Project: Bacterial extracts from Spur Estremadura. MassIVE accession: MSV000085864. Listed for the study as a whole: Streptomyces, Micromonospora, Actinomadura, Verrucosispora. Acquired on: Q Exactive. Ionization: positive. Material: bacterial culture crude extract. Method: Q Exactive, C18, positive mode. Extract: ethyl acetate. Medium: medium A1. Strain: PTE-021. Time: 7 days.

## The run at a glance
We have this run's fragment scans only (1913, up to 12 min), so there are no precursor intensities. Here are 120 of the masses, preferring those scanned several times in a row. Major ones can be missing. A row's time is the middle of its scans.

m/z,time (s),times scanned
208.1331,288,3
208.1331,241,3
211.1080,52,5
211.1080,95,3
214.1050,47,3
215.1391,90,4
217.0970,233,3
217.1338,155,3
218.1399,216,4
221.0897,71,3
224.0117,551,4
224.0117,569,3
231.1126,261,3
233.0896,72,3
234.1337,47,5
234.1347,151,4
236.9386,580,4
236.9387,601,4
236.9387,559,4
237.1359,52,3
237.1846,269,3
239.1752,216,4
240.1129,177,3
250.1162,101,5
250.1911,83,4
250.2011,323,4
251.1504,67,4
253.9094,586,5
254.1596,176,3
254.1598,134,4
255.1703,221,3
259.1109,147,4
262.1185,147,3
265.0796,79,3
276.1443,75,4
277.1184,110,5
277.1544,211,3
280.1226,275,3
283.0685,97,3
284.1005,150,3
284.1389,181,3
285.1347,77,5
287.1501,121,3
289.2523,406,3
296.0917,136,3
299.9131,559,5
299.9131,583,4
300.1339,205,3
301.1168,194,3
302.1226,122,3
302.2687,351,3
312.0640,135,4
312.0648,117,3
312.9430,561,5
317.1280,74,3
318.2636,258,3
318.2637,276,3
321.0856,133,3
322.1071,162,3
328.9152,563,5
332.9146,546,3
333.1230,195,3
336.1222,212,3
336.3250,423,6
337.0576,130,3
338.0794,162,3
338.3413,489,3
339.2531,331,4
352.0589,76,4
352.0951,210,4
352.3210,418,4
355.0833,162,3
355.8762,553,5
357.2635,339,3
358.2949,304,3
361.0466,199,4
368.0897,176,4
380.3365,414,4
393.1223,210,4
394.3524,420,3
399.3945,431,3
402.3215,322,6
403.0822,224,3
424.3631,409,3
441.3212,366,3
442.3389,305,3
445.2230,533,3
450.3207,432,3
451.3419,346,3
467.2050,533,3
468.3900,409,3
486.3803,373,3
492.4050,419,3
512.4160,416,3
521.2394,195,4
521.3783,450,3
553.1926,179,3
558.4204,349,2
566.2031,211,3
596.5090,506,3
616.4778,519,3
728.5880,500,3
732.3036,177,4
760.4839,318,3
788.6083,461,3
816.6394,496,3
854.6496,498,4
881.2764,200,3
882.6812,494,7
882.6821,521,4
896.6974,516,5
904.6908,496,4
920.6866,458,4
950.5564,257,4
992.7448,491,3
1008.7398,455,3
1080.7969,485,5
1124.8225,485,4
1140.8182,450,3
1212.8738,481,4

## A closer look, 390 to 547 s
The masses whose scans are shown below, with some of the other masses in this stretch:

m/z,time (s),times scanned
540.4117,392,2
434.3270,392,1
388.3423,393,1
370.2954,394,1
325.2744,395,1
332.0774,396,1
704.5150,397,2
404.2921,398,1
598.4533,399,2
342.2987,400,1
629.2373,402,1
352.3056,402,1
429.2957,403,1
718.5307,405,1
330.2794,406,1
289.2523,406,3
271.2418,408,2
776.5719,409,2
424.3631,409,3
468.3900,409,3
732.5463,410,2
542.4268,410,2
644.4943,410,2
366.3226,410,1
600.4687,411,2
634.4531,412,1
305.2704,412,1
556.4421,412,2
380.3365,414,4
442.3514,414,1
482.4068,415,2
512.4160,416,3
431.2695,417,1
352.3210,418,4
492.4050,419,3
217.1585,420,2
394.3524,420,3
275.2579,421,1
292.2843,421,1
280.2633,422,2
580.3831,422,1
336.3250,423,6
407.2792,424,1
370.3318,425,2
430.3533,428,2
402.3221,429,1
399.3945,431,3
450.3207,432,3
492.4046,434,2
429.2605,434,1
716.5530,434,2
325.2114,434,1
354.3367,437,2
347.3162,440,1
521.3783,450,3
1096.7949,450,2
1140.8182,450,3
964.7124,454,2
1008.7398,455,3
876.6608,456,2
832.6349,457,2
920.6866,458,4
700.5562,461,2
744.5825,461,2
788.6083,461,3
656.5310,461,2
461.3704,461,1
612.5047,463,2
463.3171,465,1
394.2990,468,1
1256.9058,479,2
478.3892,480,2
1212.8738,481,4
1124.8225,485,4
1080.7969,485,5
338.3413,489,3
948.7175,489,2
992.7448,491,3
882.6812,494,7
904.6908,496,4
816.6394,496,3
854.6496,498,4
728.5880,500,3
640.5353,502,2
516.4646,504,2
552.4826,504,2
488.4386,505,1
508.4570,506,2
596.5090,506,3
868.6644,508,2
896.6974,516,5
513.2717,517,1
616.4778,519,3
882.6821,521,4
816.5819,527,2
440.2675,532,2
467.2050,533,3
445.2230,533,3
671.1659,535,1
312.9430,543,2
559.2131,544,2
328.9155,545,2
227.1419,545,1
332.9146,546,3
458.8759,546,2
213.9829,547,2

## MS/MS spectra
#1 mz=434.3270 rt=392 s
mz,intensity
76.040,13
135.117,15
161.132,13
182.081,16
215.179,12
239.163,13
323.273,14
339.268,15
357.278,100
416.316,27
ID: Best ion formula, uncertain: C26H44NO4+.
Peak formulas, by exact mass: 76.040 = C2H6NO2+; 135.117 = C10H15+; 161.132 = C12H17+; 182.081 = C9H12NO3+; 215.179 = C16H23+; 239.163 = C14H23O3+ (loss of C12H21NO); 323.273 = C24H35+; 339.268 = C24H35O+; 357.278 = C24H37O2+ (loss of C2H7NO2); 416.316 = C26H42NO3+ (loss of H2O)

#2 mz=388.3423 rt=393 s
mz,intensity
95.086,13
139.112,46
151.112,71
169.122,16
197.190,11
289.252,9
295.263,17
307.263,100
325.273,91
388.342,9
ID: Formula candidates: C22H46NO4+ 0.86. Under C22H46NO4+: assigned product ions: 325.273 C20H37O3+, 307.263 C20H35O2+, 295.263 C19H35O2+, 289.252 C20H33O+, 197.190 C13H25O+, 169.122 C10H17O2+, 151.112 C10H15O+, 139.112 C9H15O+, 95.086 C7H11+.

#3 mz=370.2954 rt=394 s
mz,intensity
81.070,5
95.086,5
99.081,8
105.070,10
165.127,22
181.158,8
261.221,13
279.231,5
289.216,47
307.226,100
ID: Ion formula C21H40NO4+; adduct and structure open.
Peak formulas, by exact mass: 81.070 = C6H9+; 95.086 = C7H11+; 99.081 = C6H11O+; 105.070 = C8H9+; 165.127 = C11H17O+; 181.158 = C12H21O+ (loss of C9H19NO3); 261.221 = C18H29O+; 279.231 = C18H31O2+ (loss of C3H9NO2); 289.216 = C19H29O2+; 307.226 = C19H31O3+

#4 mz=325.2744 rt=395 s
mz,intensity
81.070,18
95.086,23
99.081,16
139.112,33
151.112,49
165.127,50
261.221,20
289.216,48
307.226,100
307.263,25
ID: Best ion formula, uncertain: C20H37O3+.
Peak formulas, by exact mass: 81.070 = C6H9+; 95.086 = C7H11+; 99.081 = C6H11O+; 139.112 = C9H15O+ (loss of C11H22O2); 151.112 = C10H15O+ (loss of C10H22O2); 165.127 = C11H17O+ (loss of C9H20O2); 261.221 = C18H29O+; 307.263 = C20H35O2+ (loss of H2O)

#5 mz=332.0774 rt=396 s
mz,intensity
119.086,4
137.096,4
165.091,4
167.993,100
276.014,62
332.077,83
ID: Neutral losses: C4H8 to 276.014. Formula candidates: C16H14NO7+ 0.47; C17H18NO2S2+ 0.21; C11H19NNaO7S+ 0.19.

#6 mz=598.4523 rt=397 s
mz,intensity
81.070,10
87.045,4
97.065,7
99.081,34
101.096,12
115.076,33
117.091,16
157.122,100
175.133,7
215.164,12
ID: C30H64NO10+; most likely C30H60O10 as [M+NH4]+. No structure assigned. Class: Organooxygen compounds.
Structure candidates for C30H60O10 [M+NH4]+, most likely first: C=CCOCC(C)OCC(C)OCC(C)OCC(C)OCC(C)OCC(C)OCC(C)OCC(C)OCC(C)O (in silico): 0.16; C=CCOC(C)COC(C)COC(C)COC(C)COC(C)COC(C)COC(C)COC(C)COC(C)CO (in silico): 0.04; 1,5,9,13,17,21,25,29,33,37-decaoxacyclotetracontane, C1COCCCOCCCOCCCOCCCOCCCOCCCOCCCOCCCOCCCOC1: 0.03; not listed: 0.77
Peak formulas, by exact mass: 81.070 = C6H9+; 97.065 = C6H9O+; 99.081 = C6H11O+; 101.096 = C6H13O+; 115.076 = C6H11O2+; 117.091 = C6H13O2+; 157.122 = C9H17O2+; 175.133 = C9H19O3+; 215.164 = C12H23O3+

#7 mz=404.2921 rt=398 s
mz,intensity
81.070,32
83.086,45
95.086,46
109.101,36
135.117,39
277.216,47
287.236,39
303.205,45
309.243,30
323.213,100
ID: By mass alone: 135.117 C10H15+, 109.101 C8H13+, 95.086 C7H11+, 83.086 C6H11+, 81.070 C6H9+. Formula candidates: C21H43NO4P+ 0.24.

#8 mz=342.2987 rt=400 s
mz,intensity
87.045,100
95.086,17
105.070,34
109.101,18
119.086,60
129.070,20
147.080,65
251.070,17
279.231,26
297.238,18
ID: C20H40NO3+; most likely C20H36O3 as [M+NH4]+. No structure assigned. This scan alone may not settle the call.
Peak formulas, by exact mass: 87.045 = C4H7O2+; 95.086 = C7H11+; 105.070 = C8H9+; 109.101 = C8H13+; 119.086 = C9H11+; 129.070 = C10H9+; 147.080 = C10H11O+

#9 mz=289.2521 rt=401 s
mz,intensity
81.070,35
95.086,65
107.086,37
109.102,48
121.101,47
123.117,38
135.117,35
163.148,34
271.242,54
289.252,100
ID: Ion formula C20H33O+; adduct and structure open. Class: Prenol lipids.
Peak formulas, by exact mass: 81.070 = C6H9+; 95.086 = C7H11+ (loss of C13H22O); 107.086 = C8H11+ (loss of C12H22O); 109.102 = C8H13+ (loss of C12H20O); 121.101 = C9H13+ (loss of C11H20O); 123.117 = C9H15+ (loss of C11H18O); 135.117 = C10H15+ (loss of C10H18O); 163.148 = C12H19+ (loss of C8H14O); 271.242 = C20H31+ (loss of H2O); 289.252 = precursor

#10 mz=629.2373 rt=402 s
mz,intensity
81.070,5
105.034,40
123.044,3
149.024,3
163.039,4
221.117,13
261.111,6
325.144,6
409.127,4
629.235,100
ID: Tentatively Diethylene glycol dibenzoate, O=C(OCCOCCOC(=O)c1ccccc1)c1ccccc1 (C18H18O5, [2M+H]+). Another ion of the same compound would help confirm this.
Peak formulas, by exact mass: 81.070 = C6H9+; 105.034 = C7H5O+; 123.044 = C7H7O2+; 149.024 = C8H5O3+; 163.039 = C9H7O3+; 221.117 = C13H17O3+; 325.144 = C20H21O4+; 409.127 = C23H21O7+; 629.235 = precursor

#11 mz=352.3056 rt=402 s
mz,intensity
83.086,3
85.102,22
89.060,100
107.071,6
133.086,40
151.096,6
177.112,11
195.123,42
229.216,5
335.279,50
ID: C18H42NO5+; most likely C18H38O5 as [M+NH4]+. No structure assigned. Class: Organooxygen compounds.
Structure candidates for C18H38O5 [M+NH4]+, most likely first: 2-[2-[2-(2-decoxyethoxy)ethoxy]ethoxy]ethanol, CCCCCCCCCCOCCOCCOCCOCCO: 0.37; 2-[2-[2-[2-(8-methylnonoxy)ethoxy]ethoxy]ethoxy]ethanol, CC(C)CCCCCCCOCCOCCOCCOCCO: 0.05; not listed: 0.58
Peak formulas, by exact mass: 85.102 = C6H13+; 107.071 = C4H11O3+; 151.096 = C6H15O4+; 195.123 = C8H19O5+ (loss of C10H23N); 335.279 = C18H39O5+ (loss of NH3)

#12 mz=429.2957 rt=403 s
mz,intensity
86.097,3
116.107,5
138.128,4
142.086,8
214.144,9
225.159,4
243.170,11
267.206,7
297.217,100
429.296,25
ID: C22H41N2O6+; most likely C22H40N2O6 as [M+H]+. No structure assigned.
Peak formulas, by exact mass: 116.107 = C6H14NO+; 138.128 = C9H16N+; 142.086 = C7H12NO2+; 214.144 = C11H20NO3+; 225.159 = C12H21N2O2+; 243.170 = C12H23N2O3+ (loss of C10H18O3); 267.206 = C15H27N2O2+ (loss of C7H14O4); 297.217 = C16H29N2O3+ (loss of C6H12O3); 429.296 = precursor

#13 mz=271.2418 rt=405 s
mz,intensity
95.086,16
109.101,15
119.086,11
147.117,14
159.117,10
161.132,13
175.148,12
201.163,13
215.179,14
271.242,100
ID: Ion formula C20H31+; adduct and structure open.
Peak formulas, by exact mass: 95.086 = C7H11+ (loss of C13H20); 109.101 = C8H13+ (loss of C12H18); 119.086 = C9H11+ (loss of C11H20); 147.117 = C11H15+ (loss of C9H16); 159.117 = C12H15+ (loss of C8H16); 161.132 = C12H17+ (loss of C8H14); 175.148 = C13H19+ (loss of C7H12); 201.163 = C15H21+ (loss of C5H10); 215.179 = C16H23+ (loss of C4H8); 271.242 = precursor

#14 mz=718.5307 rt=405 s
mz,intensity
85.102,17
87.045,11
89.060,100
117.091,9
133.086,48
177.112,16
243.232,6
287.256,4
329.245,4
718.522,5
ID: C35H76NO13+; most likely C35H72O13 as [M+NH4]+. No structure assigned. Class: Organooxygen compounds.
Structure candidates for C35H72O13 [M+NH4]+, most likely first: CCCCCCCCCCCOCCOCCOCCOCCOCCOCCOCCOCCOCCOCCOCCOCCO: 0.48; not listed: 0.52
Peak formulas, by exact mass: 85.102 = C6H13+; 87.045 = C4H7O2+; 89.060 = C4H9O2+; 117.091 = C6H13O2+; 133.086 = C6H13O3+; 177.112 = C8H17O4+; 243.232 = C15H31O2+

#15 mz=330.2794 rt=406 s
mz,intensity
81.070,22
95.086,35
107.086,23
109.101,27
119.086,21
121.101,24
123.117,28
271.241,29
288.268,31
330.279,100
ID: Ion formula C22H36NO+; adduct and structure open.
Peak formulas, by exact mass: 81.070 = C6H9+; 95.086 = C7H11+; 107.086 = C8H11+; 109.101 = C8H13+; 119.086 = C9H11+; 121.101 = C9H13+; 123.117 = C9H15+; 271.241 = C20H31+ (loss of C2H5NO); 288.268 = C20H34N+ (loss of C2H2O); 330.279 = precursor

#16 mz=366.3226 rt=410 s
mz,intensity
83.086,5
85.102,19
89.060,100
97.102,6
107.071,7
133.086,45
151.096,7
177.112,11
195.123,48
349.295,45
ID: C19H44NO5+; most likely C19H40O5 as [M+NH4]+. No structure assigned. Class: Organooxygen compounds.
Structure candidates for C19H40O5 [M+NH4]+, most likely first: 2-[2-[2-(2-undecoxyethoxy)ethoxy]ethoxy]ethanol, CCCCCCCCCCCOCCOCCOCCOCCO: 0.23; not listed: 0.77
Peak formulas, by exact mass: 83.086 = C6H11+; 85.102 = C6H13+; 97.102 = C7H13+; 107.071 = C4H11O3+; 151.096 = C6H15O4+; 195.123 = C8H19O5+ (loss of C11H25N); 349.295 = C19H41O5+ (loss of NH3)

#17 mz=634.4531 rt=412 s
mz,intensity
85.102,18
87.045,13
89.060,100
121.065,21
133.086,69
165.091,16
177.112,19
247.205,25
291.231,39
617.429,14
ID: Ion formula C33H64NO10+; adduct and structure open. Class: Phenol ethers.
Peak formulas, by exact mass: 85.102 = C6H13+; 87.045 = C4H7O2+; 89.060 = C4H9O2+; 121.065 = C8H9O+; 133.086 = C6H13O3+; 165.091 = C10H13O2+; 177.112 = C8H17O4+; 247.205 = C17H27O+; 291.231 = C19H31O2+; 617.429 = C33H61O10+ (loss of NH3)

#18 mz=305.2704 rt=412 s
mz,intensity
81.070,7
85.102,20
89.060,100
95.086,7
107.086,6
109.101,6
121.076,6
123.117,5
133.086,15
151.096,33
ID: Tentatively 2-[2-(2-undecoxyethoxy)ethoxy]ethanol, CCCCCCCCCCCOCCOCCOCCO or a related isomer (C17H36O4, [M+H]+). Class: Organooxygen compounds.
Peak formulas, by exact mass: 81.070 = C6H9+; 85.102 = C6H13+; 95.086 = C7H11+; 107.086 = C8H11+; 109.101 = C8H13+; 123.117 = C9H15+; 151.096 = C6H15O4+ (loss of C11H22)

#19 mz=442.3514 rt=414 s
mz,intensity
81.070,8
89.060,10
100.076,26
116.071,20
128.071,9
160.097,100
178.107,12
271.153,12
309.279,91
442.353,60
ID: C25H48NO5+; most likely C25H47NO5 as [M+H]+. No structure assigned.
Peak formulas, by exact mass: 81.070 = C6H9+; 100.076 = C5H10NO+; 116.071 = C5H10NO2+; 128.071 = C6H10NO2+; 160.097 = C7H14NO3+; 178.107 = C7H16NO4+; 271.153 = C14H23O5+ (loss of C11H25N); 309.279 = C20H37O2+ (loss of C5H11NO3); 442.353 = precursor

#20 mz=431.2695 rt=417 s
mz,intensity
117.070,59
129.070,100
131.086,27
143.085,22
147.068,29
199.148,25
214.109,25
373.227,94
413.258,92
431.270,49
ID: Ion formula C28H35N2O2+; adduct and structure open.
Peak formulas, by exact mass: 117.070 = C9H9+; 129.070 = C10H9+; 131.086 = C10H11+; 143.085 = C11H11+; 147.068 = C9H9NO+•; 199.148 = C15H19+; 373.227 = C25H29N2O+ (loss of C3H6O); 413.258 = C28H33N2O+ (loss of H2O); 431.270 = precursor

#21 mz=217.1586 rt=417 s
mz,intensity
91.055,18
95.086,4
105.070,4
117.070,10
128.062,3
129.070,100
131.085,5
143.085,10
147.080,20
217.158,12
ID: Ion formula C15H21O+; adduct and structure open. Class: Cinnamaldehydes.
Peak formulas, by exact mass: 91.055 = C7H7+ (loss of C8H14O); 117.070 = C9H9+ (loss of C6H12O); 129.070 = C10H9+ (loss of C5H12O); 131.085 = C10H11+ (loss of C5H10O); 143.085 = C11H11+ (loss of C4H10O); 147.080 = C10H11O+ (loss of C5H10); 217.158 = precursor

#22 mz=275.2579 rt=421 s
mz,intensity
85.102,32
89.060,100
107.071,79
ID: Ion formula C16H35O3+; adduct and structure open. Class: Organooxygen compounds.
Peak formulas, by exact mass: 85.102 = C6H13+ (loss of C10H22O3); 107.071 = C4H11O3+ (loss of C12H24)

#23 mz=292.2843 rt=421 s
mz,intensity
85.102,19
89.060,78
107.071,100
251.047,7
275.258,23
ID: Tentatively 2-(2-dodecoxyethoxy)ethanol, CCCCCCCCCCCCOCCOCCO or a related isomer (C16H34O3, [M+NH4]+). Class: Organooxygen compounds.
Peak formulas, by exact mass: 85.102 = C6H13+; 107.071 = C4H11O3+ (loss of C12H27N); 275.258 = C16H35O3+ (loss of NH3)

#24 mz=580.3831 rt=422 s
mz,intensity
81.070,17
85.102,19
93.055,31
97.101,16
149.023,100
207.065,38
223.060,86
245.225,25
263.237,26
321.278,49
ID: C32H54NO8+; most likely C32H50O8 as [M+NH4]+. No structure assigned.
Peak formulas, by exact mass: 81.070 = C6H9+; 85.102 = C6H13+; 93.055 = C3H9O3+; 97.101 = C7H13+; 149.023 = C8H5O3+; 207.065 = C11H11O4+; 223.060 = C11H11O5+; 263.237 = C18H31O+; 321.278 = C21H37O2+

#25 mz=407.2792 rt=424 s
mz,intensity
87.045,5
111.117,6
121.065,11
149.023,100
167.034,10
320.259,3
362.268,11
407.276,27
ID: C24H39O5+; most likely C24H38O5 as [M+H]+. No structure assigned. Class: Benzene and substituted derivatives.
Structure candidates for C24H38O5 [M+H]+, most likely first: CCCCC(CC)COC(=O)c1ccccc1C(=O)OCC(CC)CC(O)CC: 0.05; CCCCCCCCOC(=O)c1ccccc1C(=O)OCCCCCCCCO (in silico): 0.05; not listed: 0.90
Peak formulas, by exact mass: 87.045 = C4H7O2+; 111.117 = C8H15+; 121.065 = C8H9O+; 149.023 = C8H5O3+; 167.034 = C8H7O4+; 407.276 = precursor

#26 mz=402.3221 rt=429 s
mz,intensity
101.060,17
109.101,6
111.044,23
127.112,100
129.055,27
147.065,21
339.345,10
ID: C22H44NO5+; most likely C22H40O5 as [M+NH4]+. No structure assigned.
Peak formulas, by exact mass: 101.060 = C5H9O2+; 109.101 = C8H13+; 111.044 = C6H7O2+; 127.112 = C8H15O+; 129.055 = C6H9O3+; 147.065 = C6H11O4+

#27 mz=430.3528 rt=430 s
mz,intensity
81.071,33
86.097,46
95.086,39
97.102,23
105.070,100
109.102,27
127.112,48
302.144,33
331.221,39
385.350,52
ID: Best ion formula, uncertain: C24H48NO5+. Another ion of the same compound would help confirm this.
Peak formulas, by exact mass: 81.071 = C6H9+; 86.097 = C5H12N+; 95.086 = C7H11+; 97.102 = C7H13+; 105.070 = C8H9+; 109.102 = C8H13+; 127.112 = C8H15O+

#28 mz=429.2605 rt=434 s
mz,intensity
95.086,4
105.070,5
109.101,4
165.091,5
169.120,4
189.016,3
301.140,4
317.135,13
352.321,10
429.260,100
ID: Elutes with scan 26, and together they fit one molecule, C22H40O5, as [M+NH4]+ there and [M+2Na-H]+ here. Going by this scan only: By mass alone: 109.101 C8H13+, 105.070 C8H9+, 95.086 C7H11+.

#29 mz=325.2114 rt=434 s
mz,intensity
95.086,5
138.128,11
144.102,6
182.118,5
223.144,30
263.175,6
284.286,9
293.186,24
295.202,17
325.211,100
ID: Best ion formula, uncertain: C17H29N2O4+.
Peak formulas, by exact mass: 95.086 = C7H11+; 138.128 = C9H16N+ (loss of C8H13NO4); 144.102 = C7H14NO2+ (loss of C10H15NO2); 182.118 = C10H16NO2+ (loss of C7H13NO2); 223.144 = C12H19N2O2+ (loss of C5H10O2); 263.175 = C15H23N2O2+ (loss of C2H6O2); 293.186 = C16H25N2O3+ (loss of CH4O); 295.202 = C16H27N2O3+ (loss of CH2O); 325.211 = precursor

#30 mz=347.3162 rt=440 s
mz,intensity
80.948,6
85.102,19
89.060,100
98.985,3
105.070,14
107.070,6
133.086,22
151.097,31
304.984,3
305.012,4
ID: Likely 2-[2-(2-tetradecoxyethoxy)ethoxy]ethanol, CCCCCCCCCCCCCCOCCOCCOCCO or a close isomer (C20H42O4, [M+H]+). Class: Organooxygen compounds.
Peak formulas, by exact mass: 85.102 = C6H13+; 105.070 = C8H9+; 107.070 = C4H11O3+; 151.097 = C6H15O4+ (loss of C14H28)

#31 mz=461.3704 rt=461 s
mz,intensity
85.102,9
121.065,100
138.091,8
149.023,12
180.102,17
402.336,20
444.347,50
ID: By mass alone: 138.091 C8H12NO+, 121.065 C8H9O+, 85.102 C6H13+. Formula candidates: C26H50N2NaO3+ 0.41.

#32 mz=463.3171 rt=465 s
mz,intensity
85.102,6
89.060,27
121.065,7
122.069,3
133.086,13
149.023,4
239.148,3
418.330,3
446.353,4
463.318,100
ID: Best ion formula, uncertain: C24H48O6P+.
Peak formulas, by exact mass: 85.102 = C6H13+; 121.065 = C8H9O+; 149.023 = C8H5O3+; 463.318 = precursor

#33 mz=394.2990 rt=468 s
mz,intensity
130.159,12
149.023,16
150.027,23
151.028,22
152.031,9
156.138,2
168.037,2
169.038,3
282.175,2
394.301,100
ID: By mass alone: 156.138 C9H18NO+, 130.159 C8H20N+.

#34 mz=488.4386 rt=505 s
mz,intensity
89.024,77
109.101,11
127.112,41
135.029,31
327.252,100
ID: By mass alone: 127.112 C8H15O+, 109.101 C8H13+, 89.024 C3H5O3+.

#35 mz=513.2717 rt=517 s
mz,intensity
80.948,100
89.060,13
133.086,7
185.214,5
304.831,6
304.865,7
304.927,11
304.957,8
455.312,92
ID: By mass alone: 133.086 C6H13O3+, 89.060 C4H9O2+.

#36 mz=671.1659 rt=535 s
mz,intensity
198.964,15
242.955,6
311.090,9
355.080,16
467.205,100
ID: Formula candidates: C29H37O14P2+ 0.12.

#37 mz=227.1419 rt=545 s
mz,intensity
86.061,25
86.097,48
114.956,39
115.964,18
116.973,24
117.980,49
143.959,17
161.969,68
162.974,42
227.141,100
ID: Unassigned.

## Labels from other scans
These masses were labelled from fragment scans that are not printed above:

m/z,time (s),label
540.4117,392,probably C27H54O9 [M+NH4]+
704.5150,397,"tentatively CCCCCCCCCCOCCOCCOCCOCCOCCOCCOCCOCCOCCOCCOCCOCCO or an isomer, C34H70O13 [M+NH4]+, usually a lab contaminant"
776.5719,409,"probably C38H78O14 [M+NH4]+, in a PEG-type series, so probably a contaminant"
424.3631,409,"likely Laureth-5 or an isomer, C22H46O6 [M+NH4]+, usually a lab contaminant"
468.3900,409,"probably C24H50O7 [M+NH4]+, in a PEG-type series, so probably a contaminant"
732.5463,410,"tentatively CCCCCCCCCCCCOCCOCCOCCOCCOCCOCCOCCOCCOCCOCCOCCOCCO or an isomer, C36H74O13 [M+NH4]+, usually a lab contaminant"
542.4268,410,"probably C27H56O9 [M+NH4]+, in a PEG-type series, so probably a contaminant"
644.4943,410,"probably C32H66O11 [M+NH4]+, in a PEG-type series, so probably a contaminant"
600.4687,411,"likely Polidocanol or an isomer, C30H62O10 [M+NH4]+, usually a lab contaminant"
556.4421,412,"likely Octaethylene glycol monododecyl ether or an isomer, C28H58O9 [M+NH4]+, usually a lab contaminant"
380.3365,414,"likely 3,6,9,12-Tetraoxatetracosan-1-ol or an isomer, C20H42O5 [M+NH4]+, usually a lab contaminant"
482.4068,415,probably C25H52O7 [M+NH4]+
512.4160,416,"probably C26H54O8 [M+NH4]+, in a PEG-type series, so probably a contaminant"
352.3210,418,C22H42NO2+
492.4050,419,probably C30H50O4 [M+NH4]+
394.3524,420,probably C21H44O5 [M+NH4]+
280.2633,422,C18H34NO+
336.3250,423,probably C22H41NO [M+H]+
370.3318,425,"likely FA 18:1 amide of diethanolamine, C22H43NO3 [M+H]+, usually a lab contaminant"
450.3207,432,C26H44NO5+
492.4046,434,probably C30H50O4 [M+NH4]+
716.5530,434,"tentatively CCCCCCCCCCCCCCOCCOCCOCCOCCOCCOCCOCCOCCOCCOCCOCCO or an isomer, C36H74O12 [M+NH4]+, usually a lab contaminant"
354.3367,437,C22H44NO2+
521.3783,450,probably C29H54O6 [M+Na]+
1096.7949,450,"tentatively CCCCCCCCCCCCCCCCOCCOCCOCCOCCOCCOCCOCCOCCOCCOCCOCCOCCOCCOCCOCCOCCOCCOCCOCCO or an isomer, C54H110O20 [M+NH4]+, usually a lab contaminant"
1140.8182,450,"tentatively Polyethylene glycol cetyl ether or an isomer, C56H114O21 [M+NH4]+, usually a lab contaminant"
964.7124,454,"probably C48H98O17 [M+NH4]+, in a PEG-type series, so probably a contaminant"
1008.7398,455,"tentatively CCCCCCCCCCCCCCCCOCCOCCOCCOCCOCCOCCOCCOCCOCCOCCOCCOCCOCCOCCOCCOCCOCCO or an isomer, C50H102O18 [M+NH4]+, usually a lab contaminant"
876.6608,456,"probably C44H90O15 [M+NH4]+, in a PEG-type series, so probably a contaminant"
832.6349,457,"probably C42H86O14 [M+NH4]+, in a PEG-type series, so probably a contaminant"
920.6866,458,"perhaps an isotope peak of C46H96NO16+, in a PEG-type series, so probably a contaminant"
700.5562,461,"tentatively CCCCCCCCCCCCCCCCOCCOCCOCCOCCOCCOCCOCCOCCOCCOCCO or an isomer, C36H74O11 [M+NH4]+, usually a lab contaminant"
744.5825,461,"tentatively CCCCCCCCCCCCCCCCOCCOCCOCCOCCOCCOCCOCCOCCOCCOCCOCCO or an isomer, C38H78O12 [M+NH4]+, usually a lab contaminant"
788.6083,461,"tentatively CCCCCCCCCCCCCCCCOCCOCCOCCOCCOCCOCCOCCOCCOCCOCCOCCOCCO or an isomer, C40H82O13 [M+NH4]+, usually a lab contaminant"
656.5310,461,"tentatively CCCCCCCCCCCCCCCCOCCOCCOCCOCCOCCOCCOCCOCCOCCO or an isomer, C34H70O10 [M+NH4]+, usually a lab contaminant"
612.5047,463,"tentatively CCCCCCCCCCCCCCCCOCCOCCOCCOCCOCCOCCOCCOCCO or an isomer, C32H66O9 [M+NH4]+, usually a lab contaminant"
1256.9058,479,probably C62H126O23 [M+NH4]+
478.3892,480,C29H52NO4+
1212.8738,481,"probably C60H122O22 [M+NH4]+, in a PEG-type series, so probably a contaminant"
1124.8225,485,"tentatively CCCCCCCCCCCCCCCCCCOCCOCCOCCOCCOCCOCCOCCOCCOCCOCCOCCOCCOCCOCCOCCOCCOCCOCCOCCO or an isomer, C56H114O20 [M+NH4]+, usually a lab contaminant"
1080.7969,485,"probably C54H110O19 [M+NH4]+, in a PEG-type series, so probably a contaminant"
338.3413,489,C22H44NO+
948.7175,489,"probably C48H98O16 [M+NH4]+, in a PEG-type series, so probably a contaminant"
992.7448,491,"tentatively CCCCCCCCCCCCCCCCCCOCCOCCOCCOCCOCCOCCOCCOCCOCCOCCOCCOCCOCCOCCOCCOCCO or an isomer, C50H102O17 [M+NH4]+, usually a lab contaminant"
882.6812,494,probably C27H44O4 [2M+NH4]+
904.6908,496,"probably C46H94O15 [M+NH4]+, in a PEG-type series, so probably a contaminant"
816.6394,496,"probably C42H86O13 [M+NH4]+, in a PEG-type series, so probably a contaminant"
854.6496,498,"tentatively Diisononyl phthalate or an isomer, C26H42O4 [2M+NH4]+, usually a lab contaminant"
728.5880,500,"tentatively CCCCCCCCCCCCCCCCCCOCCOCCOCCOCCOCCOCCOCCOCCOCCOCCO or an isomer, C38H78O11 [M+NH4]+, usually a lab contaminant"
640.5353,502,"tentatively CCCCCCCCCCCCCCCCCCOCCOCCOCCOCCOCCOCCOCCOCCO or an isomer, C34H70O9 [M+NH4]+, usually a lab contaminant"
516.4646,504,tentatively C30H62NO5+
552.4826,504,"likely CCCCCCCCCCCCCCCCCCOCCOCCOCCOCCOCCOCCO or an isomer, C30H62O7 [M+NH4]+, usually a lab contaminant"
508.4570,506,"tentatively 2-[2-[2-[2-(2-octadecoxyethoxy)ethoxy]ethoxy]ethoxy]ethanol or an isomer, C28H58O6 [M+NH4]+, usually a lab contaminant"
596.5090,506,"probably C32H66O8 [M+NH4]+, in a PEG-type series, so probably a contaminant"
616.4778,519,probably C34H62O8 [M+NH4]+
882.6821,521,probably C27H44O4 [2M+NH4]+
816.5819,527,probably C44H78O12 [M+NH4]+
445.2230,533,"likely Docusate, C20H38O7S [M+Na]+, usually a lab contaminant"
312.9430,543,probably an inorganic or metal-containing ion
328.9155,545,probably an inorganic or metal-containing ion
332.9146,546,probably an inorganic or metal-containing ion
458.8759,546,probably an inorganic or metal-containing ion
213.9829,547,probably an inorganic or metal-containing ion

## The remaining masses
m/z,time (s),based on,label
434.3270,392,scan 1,tentatively C26H44NO4+
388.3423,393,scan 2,no label
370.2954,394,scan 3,C21H40NO4+
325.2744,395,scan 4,tentatively C20H37O3+
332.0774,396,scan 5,no label
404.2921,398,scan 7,no label
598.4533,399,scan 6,probably C30H60O10 [M+NH4]+
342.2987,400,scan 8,probably C20H36O3 [M+NH4]+
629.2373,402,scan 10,"tentatively Diethylene glycol dibenzoate, C18H18O5 [2M+H]+, usually a lab contaminant"
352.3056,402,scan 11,probably C18H38O5 [M+NH4]+
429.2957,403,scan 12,probably C22H40N2O6 [M+H]+
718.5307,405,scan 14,probably C35H72O13 [M+NH4]+
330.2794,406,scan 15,C22H36NO+
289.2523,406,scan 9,C20H33O+
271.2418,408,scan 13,C20H31+
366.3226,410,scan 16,"probably C19H40O5 [M+NH4]+, in a PEG-type series, so probably a contaminant"
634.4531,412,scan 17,C33H64NO10+
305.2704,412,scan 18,"tentatively 2-[2-(2-undecoxyethoxy)ethoxy]ethanol or an isomer, C17H36O4 [M+H]+, usually a lab contaminant"
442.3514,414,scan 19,probably C25H47NO5 [M+H]+
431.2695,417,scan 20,C28H35N2O2+
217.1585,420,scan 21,C15H21O+
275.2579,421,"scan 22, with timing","probably [M+H]+ of the molecule that gives 292.2843 (tentatively 2-(2-dodecoxyethoxy)ethanol or an isomer), usually a lab contaminant"
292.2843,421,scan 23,"tentatively 2-(2-dodecoxyethoxy)ethanol or an isomer, C16H34O3 [M+NH4]+, usually a lab contaminant"
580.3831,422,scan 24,probably C32H50O8 [M+NH4]+
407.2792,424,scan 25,probably C24H38O5 [M+H]+
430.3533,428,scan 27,tentatively C24H48NO5+
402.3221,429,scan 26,probably C22H40O5 [M+NH4]+
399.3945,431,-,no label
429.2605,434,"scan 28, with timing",probably [M+2Na-H]+ of the molecule that gives 402.3221 (C22H40O5)
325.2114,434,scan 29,tentatively C17H29N2O4+
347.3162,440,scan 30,"likely 2-[2-(2-tetradecoxyethoxy)ethoxy]ethanol or an isomer, C20H42O4 [M+H]+, usually a lab contaminant"
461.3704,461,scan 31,no label
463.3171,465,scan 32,tentatively C24H48O6P+
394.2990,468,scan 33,no label
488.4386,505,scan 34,no label
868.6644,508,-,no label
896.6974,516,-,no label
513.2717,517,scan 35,no label
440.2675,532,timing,"probably [M+NH4]+ of the molecule that gives 445.2230 (likely Docusate), usually a lab contaminant"
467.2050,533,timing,"probably [M+2Na-H]+ of the molecule that gives 445.2230 (likely Docusate), usually a lab contaminant"
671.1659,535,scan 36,no label
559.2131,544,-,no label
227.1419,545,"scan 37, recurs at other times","no label (perhaps background, or a peak's tail)"

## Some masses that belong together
- At 421 s, 2 masses probably come from one molecule, tentatively 2-(2-dodecoxyethoxy)ethanol or an isomer (C16H34O3), usually a lab contaminant: 292.2843 [M+NH4]+ and 275.2579 [M+H]+.
- At 429 s, 2 masses probably come from one molecule, C22H40O5: 402.3221 [M+NH4]+ and 429.2605 [M+2Na-H]+.
- At 533 s, 3 masses probably come from one molecule, likely Docusate (C20H38O7S), usually a lab contaminant: 445.2230 [M+Na]+, 440.2675 [M+NH4]+ and 467.2050 [M+2Na-H]+.